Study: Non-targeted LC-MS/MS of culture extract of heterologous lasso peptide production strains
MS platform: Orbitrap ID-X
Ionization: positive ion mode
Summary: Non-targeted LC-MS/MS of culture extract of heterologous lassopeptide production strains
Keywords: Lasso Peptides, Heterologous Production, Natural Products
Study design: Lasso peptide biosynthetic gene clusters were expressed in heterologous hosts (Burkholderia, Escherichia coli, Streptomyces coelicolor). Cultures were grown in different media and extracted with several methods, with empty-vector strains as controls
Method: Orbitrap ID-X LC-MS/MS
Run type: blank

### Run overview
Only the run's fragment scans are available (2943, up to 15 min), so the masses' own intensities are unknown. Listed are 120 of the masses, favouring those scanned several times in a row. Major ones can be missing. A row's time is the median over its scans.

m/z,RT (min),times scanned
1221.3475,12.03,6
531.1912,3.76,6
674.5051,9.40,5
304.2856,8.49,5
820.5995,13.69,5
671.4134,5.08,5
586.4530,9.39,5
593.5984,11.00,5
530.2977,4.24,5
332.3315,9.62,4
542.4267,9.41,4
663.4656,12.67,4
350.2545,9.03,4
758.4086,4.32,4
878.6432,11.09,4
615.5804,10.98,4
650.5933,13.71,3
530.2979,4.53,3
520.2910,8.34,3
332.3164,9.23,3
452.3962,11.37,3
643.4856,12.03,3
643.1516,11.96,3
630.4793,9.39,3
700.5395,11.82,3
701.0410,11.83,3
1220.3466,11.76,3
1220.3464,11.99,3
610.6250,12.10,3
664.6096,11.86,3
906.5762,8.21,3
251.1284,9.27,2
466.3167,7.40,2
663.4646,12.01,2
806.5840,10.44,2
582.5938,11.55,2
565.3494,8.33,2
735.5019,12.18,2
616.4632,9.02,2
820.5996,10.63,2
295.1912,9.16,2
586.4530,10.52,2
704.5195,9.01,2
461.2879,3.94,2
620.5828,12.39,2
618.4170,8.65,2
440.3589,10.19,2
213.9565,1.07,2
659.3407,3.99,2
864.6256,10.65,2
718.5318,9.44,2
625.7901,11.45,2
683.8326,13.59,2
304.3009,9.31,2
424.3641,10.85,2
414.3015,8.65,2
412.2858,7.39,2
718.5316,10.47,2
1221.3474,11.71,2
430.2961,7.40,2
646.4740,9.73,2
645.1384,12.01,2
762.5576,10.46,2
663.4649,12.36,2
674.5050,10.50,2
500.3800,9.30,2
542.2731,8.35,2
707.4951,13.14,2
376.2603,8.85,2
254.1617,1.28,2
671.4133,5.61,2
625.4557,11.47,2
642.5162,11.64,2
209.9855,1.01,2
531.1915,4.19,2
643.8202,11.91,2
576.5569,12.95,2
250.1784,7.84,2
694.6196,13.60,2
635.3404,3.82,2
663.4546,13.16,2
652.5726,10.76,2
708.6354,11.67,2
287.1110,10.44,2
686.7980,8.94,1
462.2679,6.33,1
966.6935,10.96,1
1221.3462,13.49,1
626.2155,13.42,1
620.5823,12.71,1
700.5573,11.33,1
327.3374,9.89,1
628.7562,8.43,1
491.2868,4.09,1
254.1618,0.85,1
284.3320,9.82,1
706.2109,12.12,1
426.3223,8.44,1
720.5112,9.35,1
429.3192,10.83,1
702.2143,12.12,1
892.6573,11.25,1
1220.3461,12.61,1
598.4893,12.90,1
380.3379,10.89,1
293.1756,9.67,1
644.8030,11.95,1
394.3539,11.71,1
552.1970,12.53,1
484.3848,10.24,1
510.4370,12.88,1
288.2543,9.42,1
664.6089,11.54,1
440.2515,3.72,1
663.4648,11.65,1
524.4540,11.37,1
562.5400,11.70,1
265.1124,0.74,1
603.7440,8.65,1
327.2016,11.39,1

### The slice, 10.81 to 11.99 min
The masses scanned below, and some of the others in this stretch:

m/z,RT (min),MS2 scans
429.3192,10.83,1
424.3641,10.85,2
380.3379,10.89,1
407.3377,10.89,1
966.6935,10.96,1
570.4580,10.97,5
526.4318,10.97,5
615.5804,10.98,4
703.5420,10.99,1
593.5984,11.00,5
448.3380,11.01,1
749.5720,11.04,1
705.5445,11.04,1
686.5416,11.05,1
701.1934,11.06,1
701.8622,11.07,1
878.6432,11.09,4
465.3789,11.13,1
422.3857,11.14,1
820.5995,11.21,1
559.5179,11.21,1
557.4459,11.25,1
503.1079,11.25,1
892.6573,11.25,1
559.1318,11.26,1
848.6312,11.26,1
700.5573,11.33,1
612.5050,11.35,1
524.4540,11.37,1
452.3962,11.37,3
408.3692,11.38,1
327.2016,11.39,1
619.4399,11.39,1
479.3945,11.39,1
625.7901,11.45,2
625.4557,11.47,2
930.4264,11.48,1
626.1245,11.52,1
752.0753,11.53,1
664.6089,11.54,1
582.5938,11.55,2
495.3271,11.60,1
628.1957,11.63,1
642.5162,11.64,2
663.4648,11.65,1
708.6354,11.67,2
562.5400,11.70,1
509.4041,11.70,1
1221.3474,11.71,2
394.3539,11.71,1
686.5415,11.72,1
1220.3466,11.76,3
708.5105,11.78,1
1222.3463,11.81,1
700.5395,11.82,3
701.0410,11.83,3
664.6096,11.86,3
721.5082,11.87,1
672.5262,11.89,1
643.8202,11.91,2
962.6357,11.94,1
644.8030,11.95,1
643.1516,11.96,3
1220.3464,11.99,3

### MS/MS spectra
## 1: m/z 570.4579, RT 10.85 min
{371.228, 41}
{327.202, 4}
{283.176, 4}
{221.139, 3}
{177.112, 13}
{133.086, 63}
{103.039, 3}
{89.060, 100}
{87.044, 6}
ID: Likely formula C29H60O9 ([M+NH4]+, ion C29H64NO9+).
Peaks:
m/z 87.044 C4H7O2+
m/z 89.060 C4H9O2+
m/z 283.176 C12H27O7+
m/z 371.228 C16H35O9+
Possible structures for C29H60O9 [M+NH4]+ (probability):
26% CCCCCCCCCCCC(C)OCCOCCOCCOCCOCCOCCOCCOCCO
14% CCCCCCCCCCCCCOCCOCCOCCOCCOCCOCCOCCOCCO
4% CCCCCCCCCCC(CC)OCCOCCOCCOCCOCCOCCOCCOCCO (in silico)
3% CCCCCCC(CCCCCC)OCCOCCOCCOCCOCCOCCOCCOCCO (in silico)
53% something else

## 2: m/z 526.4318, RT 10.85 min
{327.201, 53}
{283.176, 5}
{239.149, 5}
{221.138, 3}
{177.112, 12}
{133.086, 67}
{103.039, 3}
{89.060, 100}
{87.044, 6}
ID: Likely formula C27H56O8 ([M+NH4]+, ion C27H60NO8+). Class: Organooxygen compounds.
Peaks:
m/z 87.044 C4H7O2+
m/z 239.149 C10H23O6+
m/z 283.176 C12H27O7+
m/z 327.201 C14H31O8+
Possible structures for C27H56O8 [M+NH4]+ (probability):
19% CCCCCCCCCCCCCOCCOCCOCCOCCOCCOCCOCCO
10% CCCCCCCCCCCC(C)OCCOCCOCCOCCOCCOCCOCCO (in silico)
71% something else

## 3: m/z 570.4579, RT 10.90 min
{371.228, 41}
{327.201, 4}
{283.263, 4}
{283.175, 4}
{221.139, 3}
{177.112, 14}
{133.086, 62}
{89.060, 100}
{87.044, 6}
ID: Likely formula C29H60O9 ([M+NH4]+, ion C29H64NO9+). Class: Organooxygen compounds.
Peaks:
m/z 87.044 C4H7O2+
m/z 89.060 C4H9O2+
m/z 283.175 C12H27O7+
m/z 283.263 C18H35O2+
m/z 371.228 C16H35O9+
Possible structures for C29H60O9 [M+NH4]+ (probability):
26% CCCCCCCCCCCC(C)OCCOCCOCCOCCOCCOCCOCCOCCO
14% CCCCCCCCCCCCCOCCOCCOCCOCCOCCOCCOCCOCCO
4% CCCCCCCCCCC(CC)OCCOCCOCCOCCOCCOCCOCCOCCO (in silico)
3% CCCCCCC(CCCCCC)OCCOCCOCCOCCOCCOCCOCCOCCO (in silico)
53% something else

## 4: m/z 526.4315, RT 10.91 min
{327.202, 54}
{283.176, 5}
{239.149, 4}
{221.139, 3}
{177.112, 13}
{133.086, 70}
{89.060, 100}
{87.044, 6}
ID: Likely formula C27H56O8 ([M+NH4]+, ion C27H60NO8+). Class: Organooxygen compounds.
Peaks:
m/z 87.044 C4H7O2+
m/z 239.149 C10H23O6+
m/z 283.176 C12H27O7+
m/z 327.202 C14H31O8+
Possible structures for C27H56O8 [M+NH4]+ (probability):
19% CCCCCCCCCCCCCOCCOCCOCCOCCOCCOCCOCCO
10% CCCCCCCCCCCC(C)OCCOCCOCCOCCOCCOCCOCCO (in silico)
71% something else

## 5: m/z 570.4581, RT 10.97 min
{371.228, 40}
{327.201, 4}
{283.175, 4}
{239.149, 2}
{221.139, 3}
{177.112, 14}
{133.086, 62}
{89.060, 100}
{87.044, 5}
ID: Likely formula C29H60O9 ([M+NH4]+, ion C29H64NO9+).
Peaks:
m/z 87.044 C4H7O2+
m/z 89.060 C4H9O2+
m/z 283.175 C12H27O7+
m/z 371.228 C16H35O9+
Possible structures for C29H60O9 [M+NH4]+ (probability):
26% CCCCCCCCCCCC(C)OCCOCCOCCOCCOCCOCCOCCOCCO
14% CCCCCCCCCCCCCOCCOCCOCCOCCOCCOCCOCCOCCO
4% CCCCCCCCCCC(CC)OCCOCCOCCOCCOCCOCCOCCOCCO (in silico)
3% CCCCCCC(CCCCCC)OCCOCCOCCOCCOCCOCCOCCOCCO (in silico)
53% something else

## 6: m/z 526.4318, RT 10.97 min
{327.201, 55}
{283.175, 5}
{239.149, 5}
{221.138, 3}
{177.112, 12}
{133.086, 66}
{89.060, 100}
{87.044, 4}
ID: Likely formula C27H56O8 ([M+NH4]+, ion C27H60NO8+). Class: Organooxygen compounds.
Peaks:
m/z 239.149 C10H23O6+
m/z 283.175 C12H27O7+
m/z 327.201 C14H31O8+
Possible structures for C27H56O8 [M+NH4]+ (probability):
19% CCCCCCCCCCCCCOCCOCCOCCOCCOCCOCCOCCO
10% CCCCCCCCCCCC(C)OCCOCCOCCOCCOCCOCCOCCO (in silico)
71% something else

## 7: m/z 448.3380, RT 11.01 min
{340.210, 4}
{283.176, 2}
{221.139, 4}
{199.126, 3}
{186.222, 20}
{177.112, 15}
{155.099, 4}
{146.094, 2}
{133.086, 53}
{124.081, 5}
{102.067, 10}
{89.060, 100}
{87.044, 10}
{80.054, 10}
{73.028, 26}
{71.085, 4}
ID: Fragments with one fitting formula: 89.060 C4H9O2+, 87.044 C4H7O2+, 73.028 C3H5O2+. No formula scored well. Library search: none.

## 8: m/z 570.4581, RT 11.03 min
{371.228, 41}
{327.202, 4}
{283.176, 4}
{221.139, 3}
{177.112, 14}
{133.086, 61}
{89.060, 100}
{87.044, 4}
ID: Likely formula C29H60O9 ([M+NH4]+, ion C29H64NO9+). Class: Organooxygen compounds.
Peaks:
m/z 87.044 C4H7O2+
m/z 89.060 C4H9O2+
m/z 371.228 C16H35O9+
Possible structures for C29H60O9 [M+NH4]+ (probability):
26% CCCCCCCCCCCC(C)OCCOCCOCCOCCOCCOCCOCCOCCO
14% CCCCCCCCCCCCCOCCOCCOCCOCCOCCOCCOCCOCCO
4% CCCCCCCCCCC(CC)OCCOCCOCCOCCOCCOCCOCCOCCO (in silico)
3% CCCCCCC(CCCCCC)OCCOCCOCCOCCOCCOCCOCCOCCO (in silico)
53% something else

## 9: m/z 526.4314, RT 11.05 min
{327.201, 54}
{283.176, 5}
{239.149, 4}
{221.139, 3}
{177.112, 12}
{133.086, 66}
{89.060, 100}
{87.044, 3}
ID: Likely formula C27H56O8 ([M+NH4]+, ion C27H60NO8+). Class: Organooxygen compounds.
Peaks:
m/z 239.149 C10H23O6+
m/z 283.176 C12H27O7+
m/z 327.201 C14H31O8+
Possible structures for C27H56O8 [M+NH4]+ (probability):
19% CCCCCCCCCCCCCOCCOCCOCCOCCOCCOCCOCCO
10% CCCCCCCCCCCC(C)OCCOCCOCCOCCOCCOCCOCCO (in silico)
71% something else

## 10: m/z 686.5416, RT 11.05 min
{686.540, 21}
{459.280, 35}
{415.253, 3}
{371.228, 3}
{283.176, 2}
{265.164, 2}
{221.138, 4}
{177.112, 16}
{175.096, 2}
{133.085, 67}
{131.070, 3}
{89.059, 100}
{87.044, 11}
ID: Likely formula C35H72O11 ([M+NH4]+, ion C35H76NO11+).
Peaks:
m/z 87.044 C4H7O2+
m/z 89.059 C4H9O2+
m/z 221.138 C10H21O5+
m/z 459.280 C20H43O11+
m/z 686.540 C35H76NO11+ (precursor)
Possible structures for C35H72O11 [M+NH4]+ (probability):
33% CCCCCCCCCCCCCCCOCCOCCOCCOCCOCCOCCOCCOCCOCCOCCO
4% CCCCCCCCCCCCCC(C)OCCOCCOCCOCCOCCOCCOCCOCCOCCOCCO (in silico)
63% something else

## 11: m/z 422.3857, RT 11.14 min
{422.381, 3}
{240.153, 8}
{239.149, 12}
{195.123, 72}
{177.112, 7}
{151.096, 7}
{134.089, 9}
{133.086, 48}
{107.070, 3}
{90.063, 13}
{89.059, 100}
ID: Likely formula C23H48O5 ([M+NH4]+, ion C23H52NO5+).
Peaks:
m/z 151.096 C6H15O4+
m/z 195.123 C8H19O5+
m/z 422.381 C23H52NO5+ (precursor)
Possible structures for C23H48O5 [M+NH4]+ (probability):
48% 2-[2-[2-(2-pentadecoxyethoxy)ethoxy]ethoxy]ethanol, CCCCCCCCCCCCCCCOCCOCCOCCOCCO
52% something else

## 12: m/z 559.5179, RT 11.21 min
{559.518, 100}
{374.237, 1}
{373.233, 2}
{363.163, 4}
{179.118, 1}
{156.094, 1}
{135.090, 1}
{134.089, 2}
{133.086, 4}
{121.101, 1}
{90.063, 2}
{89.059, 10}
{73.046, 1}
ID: [M+Na]+ of C34H68N2O2; a weak lead is N-[2-(hexadecanoylamino)ethyl]hexadecanamide, CCCCCCCCCCCCCCCC(=O)NCCNC(=O)CCCCCCCCCCCCCCC or something close to it. Another ion of the same compound would help confirm this.
Peaks:
m/z 121.101 C9H13+
m/z 559.518 C34H68N2NaO2+ (precursor)

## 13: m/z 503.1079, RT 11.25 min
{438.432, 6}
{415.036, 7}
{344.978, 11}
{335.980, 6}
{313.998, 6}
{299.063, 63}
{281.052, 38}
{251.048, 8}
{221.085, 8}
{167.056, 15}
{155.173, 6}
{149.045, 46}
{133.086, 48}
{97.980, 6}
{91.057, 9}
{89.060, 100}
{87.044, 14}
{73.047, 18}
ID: Fragments with one fitting formula: 167.056 C6H7N4O2+, 89.060 C4H9O2+, 87.044 C4H7O2+. No formula scored well. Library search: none.

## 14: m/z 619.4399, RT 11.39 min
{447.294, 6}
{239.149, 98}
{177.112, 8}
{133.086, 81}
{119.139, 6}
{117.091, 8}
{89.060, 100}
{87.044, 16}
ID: Ion formula probably C31H64NaO10+. Another ion of the same compound would help confirm this.
Peaks:
m/z 87.044 C4H7O2+
m/z 89.060 C4H9O2+
m/z 117.091 C6H13O2+
m/z 239.149 C10H23O6+
m/z 447.294 C21H44NaO8+

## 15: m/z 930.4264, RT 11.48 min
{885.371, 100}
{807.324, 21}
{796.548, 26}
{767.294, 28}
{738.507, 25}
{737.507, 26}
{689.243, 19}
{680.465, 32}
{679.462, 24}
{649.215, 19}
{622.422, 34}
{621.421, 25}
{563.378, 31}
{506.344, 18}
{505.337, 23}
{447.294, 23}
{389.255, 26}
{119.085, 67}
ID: Fragments with one fitting formula: 119.085 C9H11+. No formula scored well. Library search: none.

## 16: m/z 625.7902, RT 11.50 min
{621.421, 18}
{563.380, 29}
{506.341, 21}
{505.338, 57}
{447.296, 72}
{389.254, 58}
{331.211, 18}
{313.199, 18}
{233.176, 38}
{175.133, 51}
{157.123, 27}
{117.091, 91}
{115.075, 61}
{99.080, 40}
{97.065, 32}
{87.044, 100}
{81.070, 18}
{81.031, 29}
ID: Fragments with one fitting formula: 117.091 C6H13O2+, 115.075 C6H11O2+, 99.080 C6H11O+, 97.065 C6H9O+, 87.044 C4H7O2+, 81.070 C6H9+. No formula scored well. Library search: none.

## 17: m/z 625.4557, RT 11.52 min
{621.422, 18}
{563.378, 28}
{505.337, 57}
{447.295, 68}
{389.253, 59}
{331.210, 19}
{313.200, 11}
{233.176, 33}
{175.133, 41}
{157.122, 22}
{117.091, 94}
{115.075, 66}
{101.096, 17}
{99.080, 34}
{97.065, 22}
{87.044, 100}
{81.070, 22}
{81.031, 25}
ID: Fragments with one fitting formula: 157.122 C9H17O2+, 117.091 C6H13O2+, 115.075 C6H11O2+, 101.096 C6H13O+, 99.080 C6H11O+, 97.065 C6H9O+, 87.044 C4H7O2+, 81.070 C6H9+. No formula scored well. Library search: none.

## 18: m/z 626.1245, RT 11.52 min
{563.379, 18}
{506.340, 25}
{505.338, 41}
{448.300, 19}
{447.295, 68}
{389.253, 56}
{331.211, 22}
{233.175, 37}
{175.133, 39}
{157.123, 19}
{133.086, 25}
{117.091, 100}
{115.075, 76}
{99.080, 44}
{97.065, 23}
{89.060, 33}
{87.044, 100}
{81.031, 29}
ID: Fragments with one fitting formula: 157.123 C9H17O2+, 117.091 C6H13O2+, 115.075 C6H11O2+, 99.080 C6H11O+, 97.065 C6H9O+, 89.060 C4H9O2+, 87.044 C4H7O2+. No formula scored well. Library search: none.

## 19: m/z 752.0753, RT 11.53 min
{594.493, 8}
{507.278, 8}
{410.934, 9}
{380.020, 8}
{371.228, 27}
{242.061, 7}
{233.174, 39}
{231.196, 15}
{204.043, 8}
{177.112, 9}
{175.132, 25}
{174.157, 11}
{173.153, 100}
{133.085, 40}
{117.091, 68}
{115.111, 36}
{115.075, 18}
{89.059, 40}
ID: Fragments with one fitting formula: 173.153 C10H21O2+, 117.091 C6H13O2+, 115.111 C7H15O+, 115.075 C6H11O2+, 89.059 C4H9O2+. No formula scored well. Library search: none.

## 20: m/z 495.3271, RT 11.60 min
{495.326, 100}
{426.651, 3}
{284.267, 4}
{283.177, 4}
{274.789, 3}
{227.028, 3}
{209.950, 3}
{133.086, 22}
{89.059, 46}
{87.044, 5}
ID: Fragments with one fitting formula: 89.059 C4H9O2+, 87.044 C4H7O2+. No formula scored well. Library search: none.

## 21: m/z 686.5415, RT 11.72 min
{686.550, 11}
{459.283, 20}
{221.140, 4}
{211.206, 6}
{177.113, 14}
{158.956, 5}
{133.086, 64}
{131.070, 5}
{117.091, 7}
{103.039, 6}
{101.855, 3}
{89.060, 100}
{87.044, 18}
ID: Likely formula C35H72O11 ([M+NH4]+, ion C35H76NO11+).
Peaks:
m/z 87.044 C4H7O2+
m/z 89.060 C4H9O2+
m/z 103.039 C4H7O3+
m/z 117.091 C6H13O2+
m/z 131.070 C6H11O3+
m/z 211.206 C14H27O+
Possible structures for C35H72O11 [M+NH4]+ (probability):
33% CCCCCCCCCCCCCCCOCCOCCOCCOCCOCCOCCOCCOCCOCCOCCO
4% CCCCCCCCCCCCCC(C)OCCOCCOCCOCCOCCOCCOCCOCCOCCOCCO (in silico)
63% something else

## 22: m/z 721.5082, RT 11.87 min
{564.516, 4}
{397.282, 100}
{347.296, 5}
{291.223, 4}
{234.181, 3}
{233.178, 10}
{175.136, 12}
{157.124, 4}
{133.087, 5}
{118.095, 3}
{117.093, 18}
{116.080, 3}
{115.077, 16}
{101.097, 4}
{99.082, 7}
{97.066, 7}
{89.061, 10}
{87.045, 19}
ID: Ion formula probably C36H74NaO12+. Another ion of the same compound would help confirm this.

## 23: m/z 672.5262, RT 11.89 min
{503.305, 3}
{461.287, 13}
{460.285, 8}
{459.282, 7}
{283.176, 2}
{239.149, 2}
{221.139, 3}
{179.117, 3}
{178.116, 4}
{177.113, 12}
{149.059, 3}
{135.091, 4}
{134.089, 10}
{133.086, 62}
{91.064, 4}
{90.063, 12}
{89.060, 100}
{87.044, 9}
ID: Likely formula C34H70O11 ([M+NH4]+, ion C34H74NO11+). Class: Organooxygen compounds.
Peaks:
m/z 87.044 C4H7O2+
m/z 89.060 C4H9O2+
Possible structures for C34H70O11 [M+NH4]+ (probability):
28% CCCCCCCCCCCCCCOCCOCCOCCOCCOCCOCCOCCOCCOCCOCCO
5% CCCCCCCCCCCCC(C)OCCOCCOCCOCCOCCOCCOCCOCCOCCOCCO (in silico)
67% something else

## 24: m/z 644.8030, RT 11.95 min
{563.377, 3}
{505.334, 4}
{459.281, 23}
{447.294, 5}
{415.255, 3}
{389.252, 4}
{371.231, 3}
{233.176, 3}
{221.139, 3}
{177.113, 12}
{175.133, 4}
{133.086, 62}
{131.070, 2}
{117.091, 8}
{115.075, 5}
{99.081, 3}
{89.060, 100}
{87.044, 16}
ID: Fragments with one fitting formula: 117.091 C6H13O2+, 89.060 C4H9O2+, 87.044 C4H7O2+. No formula scored well. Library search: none.

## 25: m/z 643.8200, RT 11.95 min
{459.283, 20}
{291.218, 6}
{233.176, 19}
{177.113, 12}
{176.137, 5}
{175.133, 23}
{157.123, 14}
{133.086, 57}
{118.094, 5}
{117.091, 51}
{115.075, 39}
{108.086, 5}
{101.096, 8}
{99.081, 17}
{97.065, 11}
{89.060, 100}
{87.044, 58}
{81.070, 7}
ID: Fragments with one fitting formula: 157.123 C9H17O2+, 117.091 C6H13O2+, 115.075 C6H11O2+, 101.096 C6H13O+, 99.081 C6H11O+, 97.065 C6H9O+, 89.060 C4H9O2+, 87.044 C4H7O2+, 81.070 C6H9+. No formula scored well. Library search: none.

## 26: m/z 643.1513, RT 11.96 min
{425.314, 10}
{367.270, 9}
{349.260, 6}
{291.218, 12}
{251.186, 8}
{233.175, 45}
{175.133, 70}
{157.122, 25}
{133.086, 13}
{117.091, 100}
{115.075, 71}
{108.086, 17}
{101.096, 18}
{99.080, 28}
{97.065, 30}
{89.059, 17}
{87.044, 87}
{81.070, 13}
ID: Formula C27H30O18 ([M+H]+), rings plus double bonds: 13. No structure assigned.
Peaks:
m/z 81.070 C6H9+
m/z 87.044 C4H7O2+
m/z 89.059 C4H9O2+
m/z 97.065 C6H9O+
m/z 99.080 C6H11O+
m/z 101.096 C6H13O+
m/z 115.075 C6H11O2+
m/z 117.091 C6H13O2+
m/z 157.122 C9H17O2+
m/z 175.133 C9H19O3+

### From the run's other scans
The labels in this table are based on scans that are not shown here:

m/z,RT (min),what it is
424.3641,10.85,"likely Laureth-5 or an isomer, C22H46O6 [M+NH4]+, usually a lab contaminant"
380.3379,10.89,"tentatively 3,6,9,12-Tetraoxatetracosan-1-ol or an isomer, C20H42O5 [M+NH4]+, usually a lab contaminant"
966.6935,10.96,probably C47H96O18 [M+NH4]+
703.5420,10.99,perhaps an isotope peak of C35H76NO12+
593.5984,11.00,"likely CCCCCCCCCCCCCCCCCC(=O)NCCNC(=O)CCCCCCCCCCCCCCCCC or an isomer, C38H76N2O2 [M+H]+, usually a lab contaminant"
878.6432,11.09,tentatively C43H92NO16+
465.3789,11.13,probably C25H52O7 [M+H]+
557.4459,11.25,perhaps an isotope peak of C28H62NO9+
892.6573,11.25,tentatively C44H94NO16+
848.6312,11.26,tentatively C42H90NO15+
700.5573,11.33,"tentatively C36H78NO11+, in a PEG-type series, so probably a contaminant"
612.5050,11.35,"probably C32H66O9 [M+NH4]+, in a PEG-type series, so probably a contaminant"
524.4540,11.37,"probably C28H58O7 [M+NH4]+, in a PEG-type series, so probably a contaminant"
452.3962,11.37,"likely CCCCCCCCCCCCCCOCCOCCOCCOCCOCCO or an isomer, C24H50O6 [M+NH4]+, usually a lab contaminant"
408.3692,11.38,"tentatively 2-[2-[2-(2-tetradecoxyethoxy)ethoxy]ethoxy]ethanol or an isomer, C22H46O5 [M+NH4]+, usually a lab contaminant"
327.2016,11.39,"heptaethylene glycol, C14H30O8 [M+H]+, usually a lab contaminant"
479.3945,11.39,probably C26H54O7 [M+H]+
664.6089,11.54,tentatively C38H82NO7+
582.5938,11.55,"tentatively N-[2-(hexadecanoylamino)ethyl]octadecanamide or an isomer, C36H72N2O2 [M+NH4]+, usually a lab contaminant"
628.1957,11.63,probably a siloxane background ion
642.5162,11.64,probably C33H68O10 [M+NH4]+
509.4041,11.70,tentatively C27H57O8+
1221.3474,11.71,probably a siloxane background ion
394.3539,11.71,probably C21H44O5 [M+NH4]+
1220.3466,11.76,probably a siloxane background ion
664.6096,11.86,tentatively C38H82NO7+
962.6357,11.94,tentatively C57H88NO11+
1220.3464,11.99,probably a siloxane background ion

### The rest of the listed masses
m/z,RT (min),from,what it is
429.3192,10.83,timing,"probably [M+Na]+ of the molecule that gives 424.3641 (likely Laureth-5 or an isomer), usually a lab contaminant"
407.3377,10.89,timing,"probably [M+H]+ of the molecule that gives 424.3641 (likely Laureth-5 or an isomer), usually a lab contaminant"
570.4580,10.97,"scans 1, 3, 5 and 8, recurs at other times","probably C29H60O9 [M+NH4]+ (perhaps background, or a peak's tail)"
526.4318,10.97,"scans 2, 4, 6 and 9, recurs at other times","probably C27H56O8 [M+NH4]+ (perhaps background, or a peak's tail)"
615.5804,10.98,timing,"probably [M+Na]+ of the molecule that gives 593.5984 (C38H76N2O2), usually a lab contaminant"
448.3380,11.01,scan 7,unlabelled
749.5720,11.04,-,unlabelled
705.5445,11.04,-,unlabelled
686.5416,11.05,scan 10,"probably C35H72O11 [M+NH4]+, in a PEG-type series, so probably a contaminant"
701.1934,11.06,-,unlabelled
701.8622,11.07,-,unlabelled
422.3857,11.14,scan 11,probably C23H48O5 [M+NH4]+
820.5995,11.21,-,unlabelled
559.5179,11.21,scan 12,"tentatively N-[2-(hexadecanoylamino)ethyl]hexadecanamide or an isomer, C34H68N2O2 [M+Na]+, usually a lab contaminant"
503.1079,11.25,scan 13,unlabelled
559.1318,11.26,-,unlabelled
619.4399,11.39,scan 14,tentatively C31H64NaO10+
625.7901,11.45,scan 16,unlabelled
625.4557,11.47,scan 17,unlabelled
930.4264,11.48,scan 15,unlabelled
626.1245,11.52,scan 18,unlabelled
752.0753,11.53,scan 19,unlabelled
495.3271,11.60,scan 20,unlabelled
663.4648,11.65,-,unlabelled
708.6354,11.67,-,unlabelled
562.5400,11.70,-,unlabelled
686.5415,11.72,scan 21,probably C35H72O11 [M+NH4]+
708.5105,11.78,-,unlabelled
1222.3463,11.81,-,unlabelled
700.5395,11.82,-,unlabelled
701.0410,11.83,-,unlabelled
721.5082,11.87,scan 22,tentatively C36H74NaO12+
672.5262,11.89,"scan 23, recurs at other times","probably C34H70O11 [M+NH4]+ (perhaps background, or a peak's tail)"
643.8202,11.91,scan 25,unlabelled
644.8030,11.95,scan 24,unlabelled
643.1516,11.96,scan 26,probably C27H30O18 [M+H]+

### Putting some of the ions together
- At 10.85 min, 3 masses probably come from one molecule, likely Laureth-5 or an isomer (C22H46O6), usually a lab contaminant: 424.3641 [M+NH4]+, 407.3377 [M+H]+ and 429.3192 [M+Na]+.
- At 11.00 min, 2 masses probably come from one molecule, likely CCCCCCCCCCCCCCCCCC(=O)NCCNC(=O)CCCCCCCCCCCCCCCCC or an isomer (C38H76N2O2), usually a lab contaminant: 593.5984 [M+H]+ and 615.5804 [M+Na]+.